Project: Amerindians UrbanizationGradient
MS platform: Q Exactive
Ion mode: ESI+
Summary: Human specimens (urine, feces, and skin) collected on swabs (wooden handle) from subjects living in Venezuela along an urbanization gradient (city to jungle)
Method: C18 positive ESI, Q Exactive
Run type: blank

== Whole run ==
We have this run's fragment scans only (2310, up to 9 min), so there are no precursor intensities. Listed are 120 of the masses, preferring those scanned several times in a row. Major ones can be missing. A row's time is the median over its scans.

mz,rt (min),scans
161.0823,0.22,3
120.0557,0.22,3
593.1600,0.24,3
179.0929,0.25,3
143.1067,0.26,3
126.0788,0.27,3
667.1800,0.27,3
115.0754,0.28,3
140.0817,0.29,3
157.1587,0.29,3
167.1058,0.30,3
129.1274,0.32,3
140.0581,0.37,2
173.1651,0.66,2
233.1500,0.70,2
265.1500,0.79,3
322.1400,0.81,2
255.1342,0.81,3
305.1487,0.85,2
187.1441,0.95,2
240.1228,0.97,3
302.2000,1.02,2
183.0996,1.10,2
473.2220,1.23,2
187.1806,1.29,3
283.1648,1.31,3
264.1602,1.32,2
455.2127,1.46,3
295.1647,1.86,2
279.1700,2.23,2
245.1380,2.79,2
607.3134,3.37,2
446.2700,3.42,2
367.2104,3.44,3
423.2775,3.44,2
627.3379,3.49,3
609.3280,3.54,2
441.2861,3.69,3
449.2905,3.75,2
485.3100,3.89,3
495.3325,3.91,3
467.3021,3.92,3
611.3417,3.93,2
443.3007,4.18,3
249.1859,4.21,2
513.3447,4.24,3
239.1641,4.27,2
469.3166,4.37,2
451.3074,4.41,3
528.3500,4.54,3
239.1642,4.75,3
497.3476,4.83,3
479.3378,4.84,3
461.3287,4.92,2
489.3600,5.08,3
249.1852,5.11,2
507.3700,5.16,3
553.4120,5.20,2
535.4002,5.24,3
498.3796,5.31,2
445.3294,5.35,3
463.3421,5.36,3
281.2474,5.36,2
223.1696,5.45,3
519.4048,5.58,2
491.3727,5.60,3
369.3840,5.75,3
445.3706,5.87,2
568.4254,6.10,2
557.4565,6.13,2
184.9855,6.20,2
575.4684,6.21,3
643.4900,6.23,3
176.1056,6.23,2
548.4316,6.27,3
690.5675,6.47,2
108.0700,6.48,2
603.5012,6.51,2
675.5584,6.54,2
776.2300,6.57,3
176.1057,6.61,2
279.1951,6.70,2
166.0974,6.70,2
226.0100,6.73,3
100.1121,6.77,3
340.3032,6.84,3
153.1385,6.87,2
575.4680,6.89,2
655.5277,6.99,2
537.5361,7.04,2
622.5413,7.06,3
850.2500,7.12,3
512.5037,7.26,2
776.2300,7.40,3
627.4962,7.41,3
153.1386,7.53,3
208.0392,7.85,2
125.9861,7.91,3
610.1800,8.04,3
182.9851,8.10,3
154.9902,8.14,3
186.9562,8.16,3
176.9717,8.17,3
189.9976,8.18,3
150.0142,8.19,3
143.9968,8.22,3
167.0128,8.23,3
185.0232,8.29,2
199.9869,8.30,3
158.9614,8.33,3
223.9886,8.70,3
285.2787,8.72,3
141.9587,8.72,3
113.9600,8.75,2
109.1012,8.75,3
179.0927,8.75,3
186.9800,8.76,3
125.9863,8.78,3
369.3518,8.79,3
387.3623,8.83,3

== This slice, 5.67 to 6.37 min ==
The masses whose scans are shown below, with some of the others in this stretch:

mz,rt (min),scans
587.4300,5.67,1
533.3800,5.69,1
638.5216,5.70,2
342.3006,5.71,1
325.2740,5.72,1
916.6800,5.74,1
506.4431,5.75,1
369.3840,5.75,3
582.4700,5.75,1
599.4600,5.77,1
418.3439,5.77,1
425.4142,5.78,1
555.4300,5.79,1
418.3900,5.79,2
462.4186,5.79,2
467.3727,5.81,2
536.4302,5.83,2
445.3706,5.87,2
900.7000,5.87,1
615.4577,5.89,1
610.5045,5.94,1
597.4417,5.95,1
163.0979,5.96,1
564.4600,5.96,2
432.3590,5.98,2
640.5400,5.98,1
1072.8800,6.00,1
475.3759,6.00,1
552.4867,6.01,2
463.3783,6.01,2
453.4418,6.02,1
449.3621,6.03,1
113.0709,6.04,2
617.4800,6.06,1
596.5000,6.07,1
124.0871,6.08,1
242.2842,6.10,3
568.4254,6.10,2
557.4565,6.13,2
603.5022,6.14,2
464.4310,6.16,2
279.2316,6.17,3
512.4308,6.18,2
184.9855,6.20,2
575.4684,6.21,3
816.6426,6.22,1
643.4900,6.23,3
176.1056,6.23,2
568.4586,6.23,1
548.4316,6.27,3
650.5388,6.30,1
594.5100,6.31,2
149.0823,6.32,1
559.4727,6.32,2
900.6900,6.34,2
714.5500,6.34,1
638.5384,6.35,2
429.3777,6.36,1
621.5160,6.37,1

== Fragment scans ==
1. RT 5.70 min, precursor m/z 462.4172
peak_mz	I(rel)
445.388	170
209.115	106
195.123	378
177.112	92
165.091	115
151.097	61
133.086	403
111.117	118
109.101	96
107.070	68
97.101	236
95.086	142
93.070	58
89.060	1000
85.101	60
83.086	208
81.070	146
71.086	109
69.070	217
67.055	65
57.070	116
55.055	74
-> [M+NH4]+ of C26H52O5; a weak lead is 2-[2-[2-(2-octadec-9-enoxyethoxy)ethoxy]ethoxy]ethanol, CCCCCCCCC=CCCCCCCCCOCCOCCOCCOCCO or something close to it. Confidence 0.60.
Fragment ions:
55.055 C4H7+
57.070 C4H9+
67.055 C5H7+
69.070 C5H9+
71.086 C5H11+
81.070 C6H9+
83.086 C6H11+
85.101 C6H13+
93.070 C7H9+
95.086 C7H11+
97.101 C7H13+
107.070 C4H11O3+
109.101 C8H13+
111.117 C8H15+
151.097 C6H15O4+
165.091 C10H13O2+
195.123 C8H19O5+
445.388 C26H53O5+ (NH3 lost)

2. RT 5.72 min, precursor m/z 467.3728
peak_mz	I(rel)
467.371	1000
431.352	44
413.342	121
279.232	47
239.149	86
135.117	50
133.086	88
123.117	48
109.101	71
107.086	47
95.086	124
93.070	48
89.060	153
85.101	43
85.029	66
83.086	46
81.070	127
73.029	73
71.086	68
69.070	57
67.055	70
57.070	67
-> Elutes with scan 1, and the two masses fit one molecule, C26H52O5, as [M+NH4]+ there and [M+Na]+ here. From this scan alone: Composition C28H51O5+; not identified further. Confidence 0.91.
Fragment ions:
57.070 C4H9+
67.055 C5H7+
69.070 C5H9+
71.086 C5H11+
73.029 C3H5O2+
81.070 C6H9+
83.086 C6H11+
85.029 C4H5O2+
85.101 C6H13+
93.070 C7H9+
95.086 C7H11+
107.086 C8H11+
109.101 C8H13+
123.117 C9H15+
135.117 C10H15+
279.232 C18H31O2+ (C10H20O3 lost)
413.342 C28H45O2+ (3 H2O lost)
431.352 C28H47O3+ (2 H2O lost)
467.371 C28H51O5+ (precursor)

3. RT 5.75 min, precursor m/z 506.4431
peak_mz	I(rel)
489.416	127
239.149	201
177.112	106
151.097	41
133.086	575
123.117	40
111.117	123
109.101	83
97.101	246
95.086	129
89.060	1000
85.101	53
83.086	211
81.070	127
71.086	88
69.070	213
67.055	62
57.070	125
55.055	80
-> Ion C28H60NO6+, likely [M+NH4]+ of C28H56O6; structure open. Confidence 0.96.
Fragment ions:
55.055 C4H7+
57.070 C4H9+
67.055 C5H7+
69.070 C5H9+
71.086 C5H11+
81.070 C6H9+
83.086 C6H11+
85.101 C6H13+
95.086 C7H11+
97.101 C7H13+
109.101 C8H13+
111.117 C8H15+
123.117 C9H15+
151.097 C6H15O4+
239.149 C10H23O6+
489.416 C28H57O6+ (NH3 lost)
Possible structures for C28H56O6 [M+NH4]+ (probability):
CCCCCCCCC=CCCCCCCCCOCCOCCOCCOCCOCCO 49%
something else 51%

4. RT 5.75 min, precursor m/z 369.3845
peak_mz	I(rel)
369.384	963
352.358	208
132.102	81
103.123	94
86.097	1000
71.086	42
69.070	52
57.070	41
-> Ion C23H49N2O+, likely [M+H]+ of C23H48N2O; structure open. Confidence 0.99.
Fragment ions:
57.070 C4H9+
69.070 C5H9+
71.086 C5H11+
86.097 C5H12N+
103.123 C5H15N2+
352.358 C23H46NO+ (NH3 lost)
369.384 C23H49N2O+ (precursor)
Possible structures for C23H48N2O [M+H]+ (probability):
N-(5-aminopentyl)octadecanamide, CCCCCCCCCCCCCCCCCC(=O)NCCCCCN (in silico) 12%
something else 88%

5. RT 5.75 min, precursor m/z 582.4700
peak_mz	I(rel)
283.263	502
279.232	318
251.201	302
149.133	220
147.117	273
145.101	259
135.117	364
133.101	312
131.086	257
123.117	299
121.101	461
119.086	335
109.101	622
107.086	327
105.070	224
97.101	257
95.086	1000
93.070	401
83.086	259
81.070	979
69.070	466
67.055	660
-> Ion C34H64NO6+, likely [M+NH4]+ of C34H60O6; structure open. Confidence 0.98.
Fragment ions:
67.055 C5H7+
69.070 C5H9+
81.070 C6H9+
83.086 C6H11+
93.070 C7H9+
95.086 C7H11+
97.101 C7H13+
105.070 C8H9+
107.086 C8H11+
109.101 C8H13+
119.086 C9H11+
123.117 C9H15+
131.086 C10H11+
135.117 C10H15+
145.101 C11H13+
147.117 C11H15+
149.133 C11H17+
251.201 C16H27O2+
279.232 C18H31O2+
283.263 C18H35O2+

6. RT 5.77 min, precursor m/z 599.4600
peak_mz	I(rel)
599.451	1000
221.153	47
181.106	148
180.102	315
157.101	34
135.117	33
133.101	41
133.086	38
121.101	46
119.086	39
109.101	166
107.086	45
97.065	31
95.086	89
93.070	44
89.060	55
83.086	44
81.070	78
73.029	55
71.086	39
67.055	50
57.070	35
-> Low-mass fragments fit 157.101 C12H13+, 135.117 C10H15+, 119.086 C9H11+, 109.101 C8H13+, 107.086 C8H11+, 95.086 C7H11+, 93.070 C7H9+, 89.060 C4H9O2+, 83.086 C6H11+, 81.070 C6H9+, 73.029 C3H5O2+, 71.086 C5H11+, 67.055 C5H7+, 57.070 C4H9+. Possible markers: 89.060 (polyethylene glycol unit).

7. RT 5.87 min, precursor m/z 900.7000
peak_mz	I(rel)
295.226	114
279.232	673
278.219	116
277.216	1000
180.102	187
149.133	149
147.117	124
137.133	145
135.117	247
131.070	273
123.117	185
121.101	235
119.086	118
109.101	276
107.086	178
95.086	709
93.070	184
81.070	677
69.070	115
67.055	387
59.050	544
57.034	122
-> Low-mass fragments fit 149.133 C11H17+, 147.117 C11H15+, 137.133 C10H17+, 135.117 C10H15+, 123.117 C9H15+, 119.086 C9H11+, 109.101 C8H13+, 107.086 C8H11+, 95.086 C7H11+, 93.070 C7H9+, 81.070 C6H9+, 69.070 C5H9+, 67.055 C5H7+, 59.050 C3H7O+, 57.034 C3H5O+.

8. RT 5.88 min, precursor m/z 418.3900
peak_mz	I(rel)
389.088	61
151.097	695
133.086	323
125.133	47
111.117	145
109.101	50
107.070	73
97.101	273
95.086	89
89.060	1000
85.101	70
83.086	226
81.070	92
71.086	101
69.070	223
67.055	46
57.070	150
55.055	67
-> Ion C24H52NO4+, likely [M+NH4]+ of C24H48O4; structure open. Confidence 0.96.
Fragment ions:
55.055 C4H7+
57.070 C4H9+
67.055 C5H7+
69.070 C5H9+
71.086 C5H11+
81.070 C6H9+
83.086 C6H11+
85.101 C6H13+
95.086 C7H11+
97.101 C7H13+
107.070 C4H11O3+
109.101 C8H13+
111.117 C8H15+
125.133 C9H17+
151.097 C6H15O4+
Possible structures for C24H48O4 [M+NH4]+ (probability):
2-[2-[2-[(Z)-octadec-9-enoxy]ethoxy]ethoxy]ethanol, CCCCCCCCC=CCCCCCCCCOCCOCCOCCO 44%
something else 56%

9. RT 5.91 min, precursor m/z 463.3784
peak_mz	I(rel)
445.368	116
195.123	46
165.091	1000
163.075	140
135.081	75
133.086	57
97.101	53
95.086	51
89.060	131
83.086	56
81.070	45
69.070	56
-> Composition C29H51O4+; not identified further. Confidence 0.99.
Fragment ions:
69.070 C5H9+
81.070 C6H9+
83.086 C6H11+
95.086 C7H11+
97.101 C7H13+
135.081 C9H11O+
163.075 C10H11O2+
165.091 C10H13O2+
445.368 C29H49O3+ (H2O lost)

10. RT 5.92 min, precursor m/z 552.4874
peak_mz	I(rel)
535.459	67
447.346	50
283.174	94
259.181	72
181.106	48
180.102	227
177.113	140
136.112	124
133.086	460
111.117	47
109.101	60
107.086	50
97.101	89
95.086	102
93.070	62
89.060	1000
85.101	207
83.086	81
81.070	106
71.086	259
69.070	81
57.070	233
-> Composition C30H66NO7+; not identified further. Confidence 0.99.
Fragment ions:
57.070 C4H9+
69.070 C5H9+
71.086 C5H11+
81.070 C6H9+
83.086 C6H11+
85.101 C6H13+
93.070 C7H9+
95.086 C7H11+
97.101 C7H13+
107.086 C8H11+
109.101 C8H13+
111.117 C8H15+
180.102 C10H14NO2+
283.174 C12H27O7+
535.459 C30H63O7+ (NH3 lost)

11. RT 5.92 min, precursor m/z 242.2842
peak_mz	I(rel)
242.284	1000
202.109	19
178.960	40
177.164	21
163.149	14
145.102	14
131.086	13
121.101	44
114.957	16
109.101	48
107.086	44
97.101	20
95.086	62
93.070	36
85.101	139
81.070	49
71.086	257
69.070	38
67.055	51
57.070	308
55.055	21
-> Composition C16H36N+; not identified further. Confidence 1.00.
Fragment ions:
55.055 C4H7+
57.070 C4H9+ (C12H27N lost)
69.070 C5H9+
71.086 C5H11+ (C11H25N lost)
85.101 C6H13+ (C10H23N lost)
97.101 C7H13+
242.284 C16H36N+ (precursor)

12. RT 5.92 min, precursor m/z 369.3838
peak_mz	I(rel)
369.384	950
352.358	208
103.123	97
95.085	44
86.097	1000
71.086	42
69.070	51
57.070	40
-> Ion C23H49N2O+, likely [M+H]+ of C23H48N2O; structure open. Confidence 0.99.
Fragment ions:
57.070 C4H9+
69.070 C5H9+
71.086 C5H11+
86.097 C5H12N+
95.085 C7H11+
103.123 C5H15N2+
352.358 C23H46NO+ (NH3 lost)
369.384 C23H49N2O+ (precursor)
Possible structures for C23H48N2O [M+H]+ (probability):
N-(5-aminopentyl)octadecanamide, CCCCCCCCCCCCCCCCCC(=O)NCCCCCN (in silico) 12%
something else 88%

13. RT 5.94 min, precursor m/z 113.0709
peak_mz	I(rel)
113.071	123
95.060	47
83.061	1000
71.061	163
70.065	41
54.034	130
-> Composition C5H9N2O+; not identified further. Confidence 1.00.
Fragment ions:
54.034 C3H4N+ (C2H5NO lost)
70.065 C4H8N+ (HNCO lost)
71.061 C3H7N2+ (C2H2O lost)
83.061 C4H7N2+ (CH2O lost)
95.060 C5H7N2+ (H2O lost)
113.071 C5H9N2O+ (precursor)
Possible structures for C5H8N2O [M+H]+ (probability):
2H-pyrimidin-1-ylmethanol, OCN1C=CC=NC1 24%
N#CCCN1COC1 (in silico) 3%
something else 73%

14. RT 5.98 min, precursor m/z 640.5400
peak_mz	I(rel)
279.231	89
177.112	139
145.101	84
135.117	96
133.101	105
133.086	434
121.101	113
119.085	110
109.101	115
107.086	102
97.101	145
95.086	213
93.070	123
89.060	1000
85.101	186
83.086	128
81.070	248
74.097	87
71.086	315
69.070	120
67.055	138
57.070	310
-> [M+NH4]+ of C34H70O9; a weak lead is CCCCCCCCCCCCCCCCCCOCCOCCOCCOCCOCCOCCOCCOCCO or something close to it. Confidence 0.55. Likely class: Organooxygen compounds.
Fragment ions:
57.070 C4H9+
67.055 C5H7+
69.070 C5H9+
71.086 C5H11+
81.070 C6H9+
83.086 C6H11+
85.101 C6H13+
93.070 C7H9+
95.086 C7H11+
97.101 C7H13+
107.086 C8H11+
109.101 C8H13+
119.085 C9H11+
135.117 C10H15+
145.101 C11H13+
279.231 C18H31O2+

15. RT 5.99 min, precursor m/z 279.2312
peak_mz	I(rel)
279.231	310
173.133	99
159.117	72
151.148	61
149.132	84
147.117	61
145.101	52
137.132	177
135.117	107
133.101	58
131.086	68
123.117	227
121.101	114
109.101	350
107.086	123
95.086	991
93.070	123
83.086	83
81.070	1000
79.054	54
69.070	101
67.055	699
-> Composition C18H31O2+; not identified further. Confidence 1.00. Likely class: Fatty Acyls.
Fragment ions:
67.055 C5H7+
69.070 C5H9+
79.054 C6H7+
81.070 C6H9+ (C12H22O2 lost)
83.086 C6H11+ (C12H20O2 lost)
93.070 C7H9+ (C11H22O2 lost)
95.086 C7H11+ (C11H20O2 lost)
107.086 C8H11+ (C10H20O2 lost)
109.101 C8H13+ (C10H18O2 lost)
123.117 C9H15+ (C9H16O2 lost)
131.086 C10H11+
135.117 C10H15+ (C8H16O2 lost)
137.132 C10H17+ (C8H14O2 lost)
145.101 C11H13+
147.117 C11H15+ (C7H16O2 lost)
149.132 C11H17+ (C7H14O2 lost)
151.148 C11H19+ (C7H12O2 lost)
279.231 C18H31O2+ (precursor)

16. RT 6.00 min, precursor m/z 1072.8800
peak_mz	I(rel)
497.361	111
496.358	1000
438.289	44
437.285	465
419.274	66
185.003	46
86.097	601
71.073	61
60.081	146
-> Low-mass fragments fit 86.097 C5H12N+, 60.081 C3H10N+.

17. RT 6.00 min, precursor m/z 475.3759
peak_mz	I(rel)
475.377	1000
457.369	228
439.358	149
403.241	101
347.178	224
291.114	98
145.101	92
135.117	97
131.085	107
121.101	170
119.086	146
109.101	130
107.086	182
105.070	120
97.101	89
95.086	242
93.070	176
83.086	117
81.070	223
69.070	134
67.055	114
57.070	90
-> Composition C30H51O4+; not identified further. Confidence 0.99.
Fragment ions:
57.070 C4H9+
67.055 C5H7+
69.070 C5H9+
81.070 C6H9+
83.086 C6H11+
93.070 C7H9+
95.086 C7H11+
97.101 C7H13+
105.070 C8H9+
107.086 C8H11+
109.101 C8H13+
119.086 C9H11+
131.085 C10H11+
135.117 C10H15+
145.101 C11H13+
439.358 C30H47O2+ (2 H2O lost)
457.369 C30H49O3+ (H2O lost)
475.377 C30H51O4+ (precursor)

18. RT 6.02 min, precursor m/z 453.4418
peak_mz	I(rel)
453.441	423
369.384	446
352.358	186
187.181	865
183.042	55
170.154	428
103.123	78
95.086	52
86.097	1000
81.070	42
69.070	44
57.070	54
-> Ion C28H57N2O2+, likely [M+H]+ of C28H56N2O2; structure open. Confidence 1.00.
Fragment ions:
57.070 C4H9+
69.070 C5H9+
81.070 C6H9+
86.097 C5H12N+
95.086 C7H11+
103.123 C5H15N2+
170.154 C10H20NO+
187.181 C10H23N2O+
352.358 C23H46NO+ (C5H11NO lost)
369.384 C23H49N2O+ (C5H8O lost)
453.441 C28H57N2O2+ (precursor)

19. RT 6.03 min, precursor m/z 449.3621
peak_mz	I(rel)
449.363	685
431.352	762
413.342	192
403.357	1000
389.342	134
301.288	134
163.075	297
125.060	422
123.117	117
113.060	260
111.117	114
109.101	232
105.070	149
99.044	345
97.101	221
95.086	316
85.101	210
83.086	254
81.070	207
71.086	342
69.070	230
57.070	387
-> Composition C28H49O4+; not identified further. Confidence 0.94.
Fragment ions:
57.070 C4H9+
69.070 C5H9+
71.086 C5H11+
81.070 C6H9+
83.086 C6H11+
85.101 C6H13+
95.086 C7H11+
97.101 C7H13+
99.044 C5H7O2+
105.070 C8H9+
109.101 C8H13+
111.117 C8H15+
113.060 C6H9O2+
123.117 C9H15+
125.060 C7H9O2+
163.075 C10H11O2+
301.288 C22H37+ (C6H12O4 lost)
389.342 C26H45O2+ (C2H4O2 lost)
403.357 C27H47O2+ (CH2O2 lost)
413.342 C28H45O2+ (2 H2O lost)
431.352 C28H47O3+ (H2O lost)
449.363 C28H49O4+ (precursor)

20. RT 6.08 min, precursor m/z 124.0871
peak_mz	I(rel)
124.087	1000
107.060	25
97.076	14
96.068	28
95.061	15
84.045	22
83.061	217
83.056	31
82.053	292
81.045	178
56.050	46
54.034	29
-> Composition C6H10N3+; not identified further. Confidence 1.00.
Fragment ions:
54.034 C3H4N+ (C3H6N2 lost)
56.050 C3H6N+ (C3H4N2 lost)
81.045 C4H5N2+ (C2H5N lost)
83.061 C4H7N2+ (C2H3N lost)
95.061 C5H7N2+ (CH3N lost)
97.076 C5H9N2+ (HCN lost)
107.060 C6H7N2+ (NH3 lost)
124.087 C6H10N3+ (precursor)

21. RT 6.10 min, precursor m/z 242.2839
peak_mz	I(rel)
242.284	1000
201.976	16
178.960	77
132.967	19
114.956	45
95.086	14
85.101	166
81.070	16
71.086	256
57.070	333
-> Composition C16H36N+; not identified further. Confidence 1.00.
Fragment ions:
57.070 C4H9+ (C12H27N lost)
71.086 C5H11+ (C11H25N lost)
85.101 C6H13+ (C10H23N lost)
242.284 C16H36N+ (precursor)

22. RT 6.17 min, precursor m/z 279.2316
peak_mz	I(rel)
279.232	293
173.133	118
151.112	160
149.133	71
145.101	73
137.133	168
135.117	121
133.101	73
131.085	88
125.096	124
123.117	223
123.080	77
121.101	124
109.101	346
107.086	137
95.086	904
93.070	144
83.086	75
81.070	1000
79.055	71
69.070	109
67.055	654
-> Composition C18H31O2+; not identified further. Confidence 1.00.
Fragment ions:
67.055 C5H7+
69.070 C5H9+
79.055 C6H7+
81.070 C6H9+ (C12H22O2 lost)
83.086 C6H11+ (C12H20O2 lost)
93.070 C7H9+ (C11H22O2 lost)
95.086 C7H11+ (C11H20O2 lost)
107.086 C8H11+ (C10H20O2 lost)
109.101 C8H13+ (C10H18O2 lost)
123.080 C8H11O+ (C10H20O lost)
123.117 C9H15+ (C9H16O2 lost)
125.096 C8H13O+ (C10H18O lost)
131.085 C10H11+
135.117 C10H15+ (C8H16O2 lost)
137.133 C10H17+ (C8H14O2 lost)
145.101 C11H13+
149.133 C11H17+ (C7H14O2 lost)
151.112 C10H15O+ (C8H16O lost)
279.232 C18H31O2+ (precursor)

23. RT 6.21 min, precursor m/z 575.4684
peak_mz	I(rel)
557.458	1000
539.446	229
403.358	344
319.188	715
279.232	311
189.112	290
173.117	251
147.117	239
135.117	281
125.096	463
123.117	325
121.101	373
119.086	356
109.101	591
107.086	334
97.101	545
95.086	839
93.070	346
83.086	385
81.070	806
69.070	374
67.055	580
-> Best ion formula, uncertain: C36H63O5+. Confidence 0.90.
Fragment ions:
67.055 C5H7+
69.070 C5H9+
81.070 C6H9+
83.086 C6H11+
93.070 C7H9+
95.086 C7H11+
97.101 C7H13+
107.086 C8H11+
109.101 C8H13+
119.086 C9H11+
123.117 C9H15+
125.096 C8H13O+
135.117 C10H15+
147.117 C11H15+
173.117 C9H17O3+
189.112 C9H17O4+
279.232 C18H31O2+
403.358 C27H47O2+ (C9H16O3 lost)
539.446 C36H59O3+ (2 H2O lost)
557.458 C36H61O4+ (H2O lost)

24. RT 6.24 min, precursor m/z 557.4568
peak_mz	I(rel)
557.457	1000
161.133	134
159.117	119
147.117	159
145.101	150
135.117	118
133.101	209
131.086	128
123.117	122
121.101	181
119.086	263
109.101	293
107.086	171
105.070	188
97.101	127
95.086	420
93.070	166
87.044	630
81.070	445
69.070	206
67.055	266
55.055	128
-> Composition C36H61O4+; not identified further. Confidence 1.00.
Fragment ions:
55.055 C4H7+
67.055 C5H7+
69.070 C5H9+
81.070 C6H9+
87.044 C4H7O2+
93.070 C7H9+
95.086 C7H11+
97.101 C7H13+
105.070 C8H9+
107.086 C8H11+
109.101 C8H13+
119.086 C9H11+
123.117 C9H15+
131.086 C10H11+
135.117 C10H15+
145.101 C11H13+
147.117 C11H15+
159.117 C12H15+
161.133 C12H17+
557.457 C36H61O4+ (precursor)

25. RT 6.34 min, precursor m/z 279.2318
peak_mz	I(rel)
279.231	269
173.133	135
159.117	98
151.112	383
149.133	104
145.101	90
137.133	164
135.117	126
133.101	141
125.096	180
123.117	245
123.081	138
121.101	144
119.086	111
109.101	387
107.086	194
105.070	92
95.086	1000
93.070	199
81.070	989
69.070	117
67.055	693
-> Composition C18H31O2+; not identified further. Confidence 1.00.
Fragment ions:
67.055 C5H7+
69.070 C5H9+
81.070 C6H9+ (C12H22O2 lost)
93.070 C7H9+ (C11H22O2 lost)
95.086 C7H11+ (C11H20O2 lost)
105.070 C8H9+ (C10H22O2 lost)
107.086 C8H11+ (C10H20O2 lost)
109.101 C8H13+ (C10H18O2 lost)
119.086 C9H11+ (C9H20O2 lost)
123.081 C8H11O+ (C10H20O lost)
123.117 C9H15+ (C9H16O2 lost)
125.096 C8H13O+ (C10H18O lost)
135.117 C10H15+ (C8H16O2 lost)
137.133 C10H17+ (C8H14O2 lost)
145.101 C11H13+
149.133 C11H17+ (C7H14O2 lost)
151.112 C10H15O+ (C8H16O lost)
279.231 C18H31O2+ (precursor)

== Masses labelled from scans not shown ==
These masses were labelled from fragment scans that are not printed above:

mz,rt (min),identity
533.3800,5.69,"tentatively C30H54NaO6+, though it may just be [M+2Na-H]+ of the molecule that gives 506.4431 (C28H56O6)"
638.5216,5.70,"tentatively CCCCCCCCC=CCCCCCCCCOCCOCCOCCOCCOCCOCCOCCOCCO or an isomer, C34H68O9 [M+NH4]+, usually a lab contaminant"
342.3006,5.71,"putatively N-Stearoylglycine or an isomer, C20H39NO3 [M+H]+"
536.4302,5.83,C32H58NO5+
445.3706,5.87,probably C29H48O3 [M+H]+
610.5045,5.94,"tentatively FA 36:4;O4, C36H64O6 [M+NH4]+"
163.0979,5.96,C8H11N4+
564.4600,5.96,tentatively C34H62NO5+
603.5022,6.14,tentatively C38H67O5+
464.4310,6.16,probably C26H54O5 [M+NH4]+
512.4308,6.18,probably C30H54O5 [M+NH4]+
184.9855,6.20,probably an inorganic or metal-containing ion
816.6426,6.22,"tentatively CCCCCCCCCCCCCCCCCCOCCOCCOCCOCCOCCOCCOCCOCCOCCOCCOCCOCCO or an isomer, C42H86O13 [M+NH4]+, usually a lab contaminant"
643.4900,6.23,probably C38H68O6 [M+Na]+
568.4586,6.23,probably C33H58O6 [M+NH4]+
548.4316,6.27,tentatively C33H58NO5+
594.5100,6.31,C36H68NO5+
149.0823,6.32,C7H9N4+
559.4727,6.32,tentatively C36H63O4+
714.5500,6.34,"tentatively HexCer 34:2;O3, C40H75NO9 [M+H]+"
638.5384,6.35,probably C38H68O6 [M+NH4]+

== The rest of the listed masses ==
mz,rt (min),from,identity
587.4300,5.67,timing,probably [M+Na]+ of the molecule that gives 582.4700 (C34H60O6)
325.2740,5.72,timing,probably [M+H-NH3]+ of the molecule that gives 342.3006 (putatively N-Stearoylglycine or an isomer)
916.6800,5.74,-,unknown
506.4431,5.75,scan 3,probably C28H56O6 [M+NH4]+
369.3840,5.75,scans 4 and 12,probably C23H48N2O [M+H]+
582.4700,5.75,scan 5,probably C34H60O6 [M+NH4]+
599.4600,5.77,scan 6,unknown
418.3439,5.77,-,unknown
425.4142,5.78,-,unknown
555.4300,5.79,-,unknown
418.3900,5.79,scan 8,probably C24H48O4 [M+NH4]+
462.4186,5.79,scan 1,"tentatively 2-[2-[2-(2-octadec-9-enoxyethoxy)ethoxy]ethoxy]ethanol or an isomer, C26H52O5 [M+NH4]+, usually a lab contaminant"
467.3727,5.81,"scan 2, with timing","C28H51O5+, though it may just be [M+Na]+ of the molecule that gives 462.4186 (C26H52O5), usually a lab contaminant"
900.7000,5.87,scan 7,unknown
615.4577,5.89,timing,probably [M+Na]+ of the molecule that gives 610.5045 (tentatively FA 36:4;O4)
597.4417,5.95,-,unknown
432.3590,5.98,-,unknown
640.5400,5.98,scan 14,"tentatively CCCCCCCCCCCCCCCCCCOCCOCCOCCOCCOCCOCCOCCOCCO or an isomer, C34H70O9 [M+NH4]+, usually a lab contaminant"
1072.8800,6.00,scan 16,unknown
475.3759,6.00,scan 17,C30H51O4+
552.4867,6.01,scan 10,C30H66NO7+
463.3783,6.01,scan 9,C29H51O4+
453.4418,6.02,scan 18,probably C28H56N2O2 [M+H]+
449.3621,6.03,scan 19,C28H49O4+
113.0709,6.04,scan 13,C5H9N2O+
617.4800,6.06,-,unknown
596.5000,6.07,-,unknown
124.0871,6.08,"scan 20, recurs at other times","C6H10N3+ (perhaps background, or a peak's tail)"
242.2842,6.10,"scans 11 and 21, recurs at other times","C16H36N+ (perhaps background, or a peak's tail)"
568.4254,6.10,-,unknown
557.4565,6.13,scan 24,C36H61O4+
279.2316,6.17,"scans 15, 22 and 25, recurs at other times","C18H31O2+ (perhaps background, or a peak's tail)"
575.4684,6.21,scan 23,tentatively C36H63O5+
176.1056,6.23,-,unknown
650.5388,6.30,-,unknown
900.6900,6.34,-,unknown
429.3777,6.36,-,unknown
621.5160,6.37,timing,probably [M+H]+ of the molecule that gives 638.5384 (C38H68O6)

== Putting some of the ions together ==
- At 5.71 min, 2 masses probably come from one molecule, putatively N-Stearoylglycine or an isomer (C20H39NO3): 342.3006 [M+H]+ and 325.2740 [M+H-NH3]+.
- At 5.75 min, 2 masses probably come from one molecule, C34H60O6: 582.4700 [M+NH4]+ and 587.4300 [M+Na]+.
- At 5.94 min, 2 masses probably come from one molecule, tentatively FA 36:4;O4 (C36H64O6): 610.5045 [M+NH4]+ and 615.4577 [M+Na]+.
- At 6.35 min, 2 masses probably come from one molecule, C38H68O6: 638.5384 [M+NH4]+ and 621.5160 [M+H]+.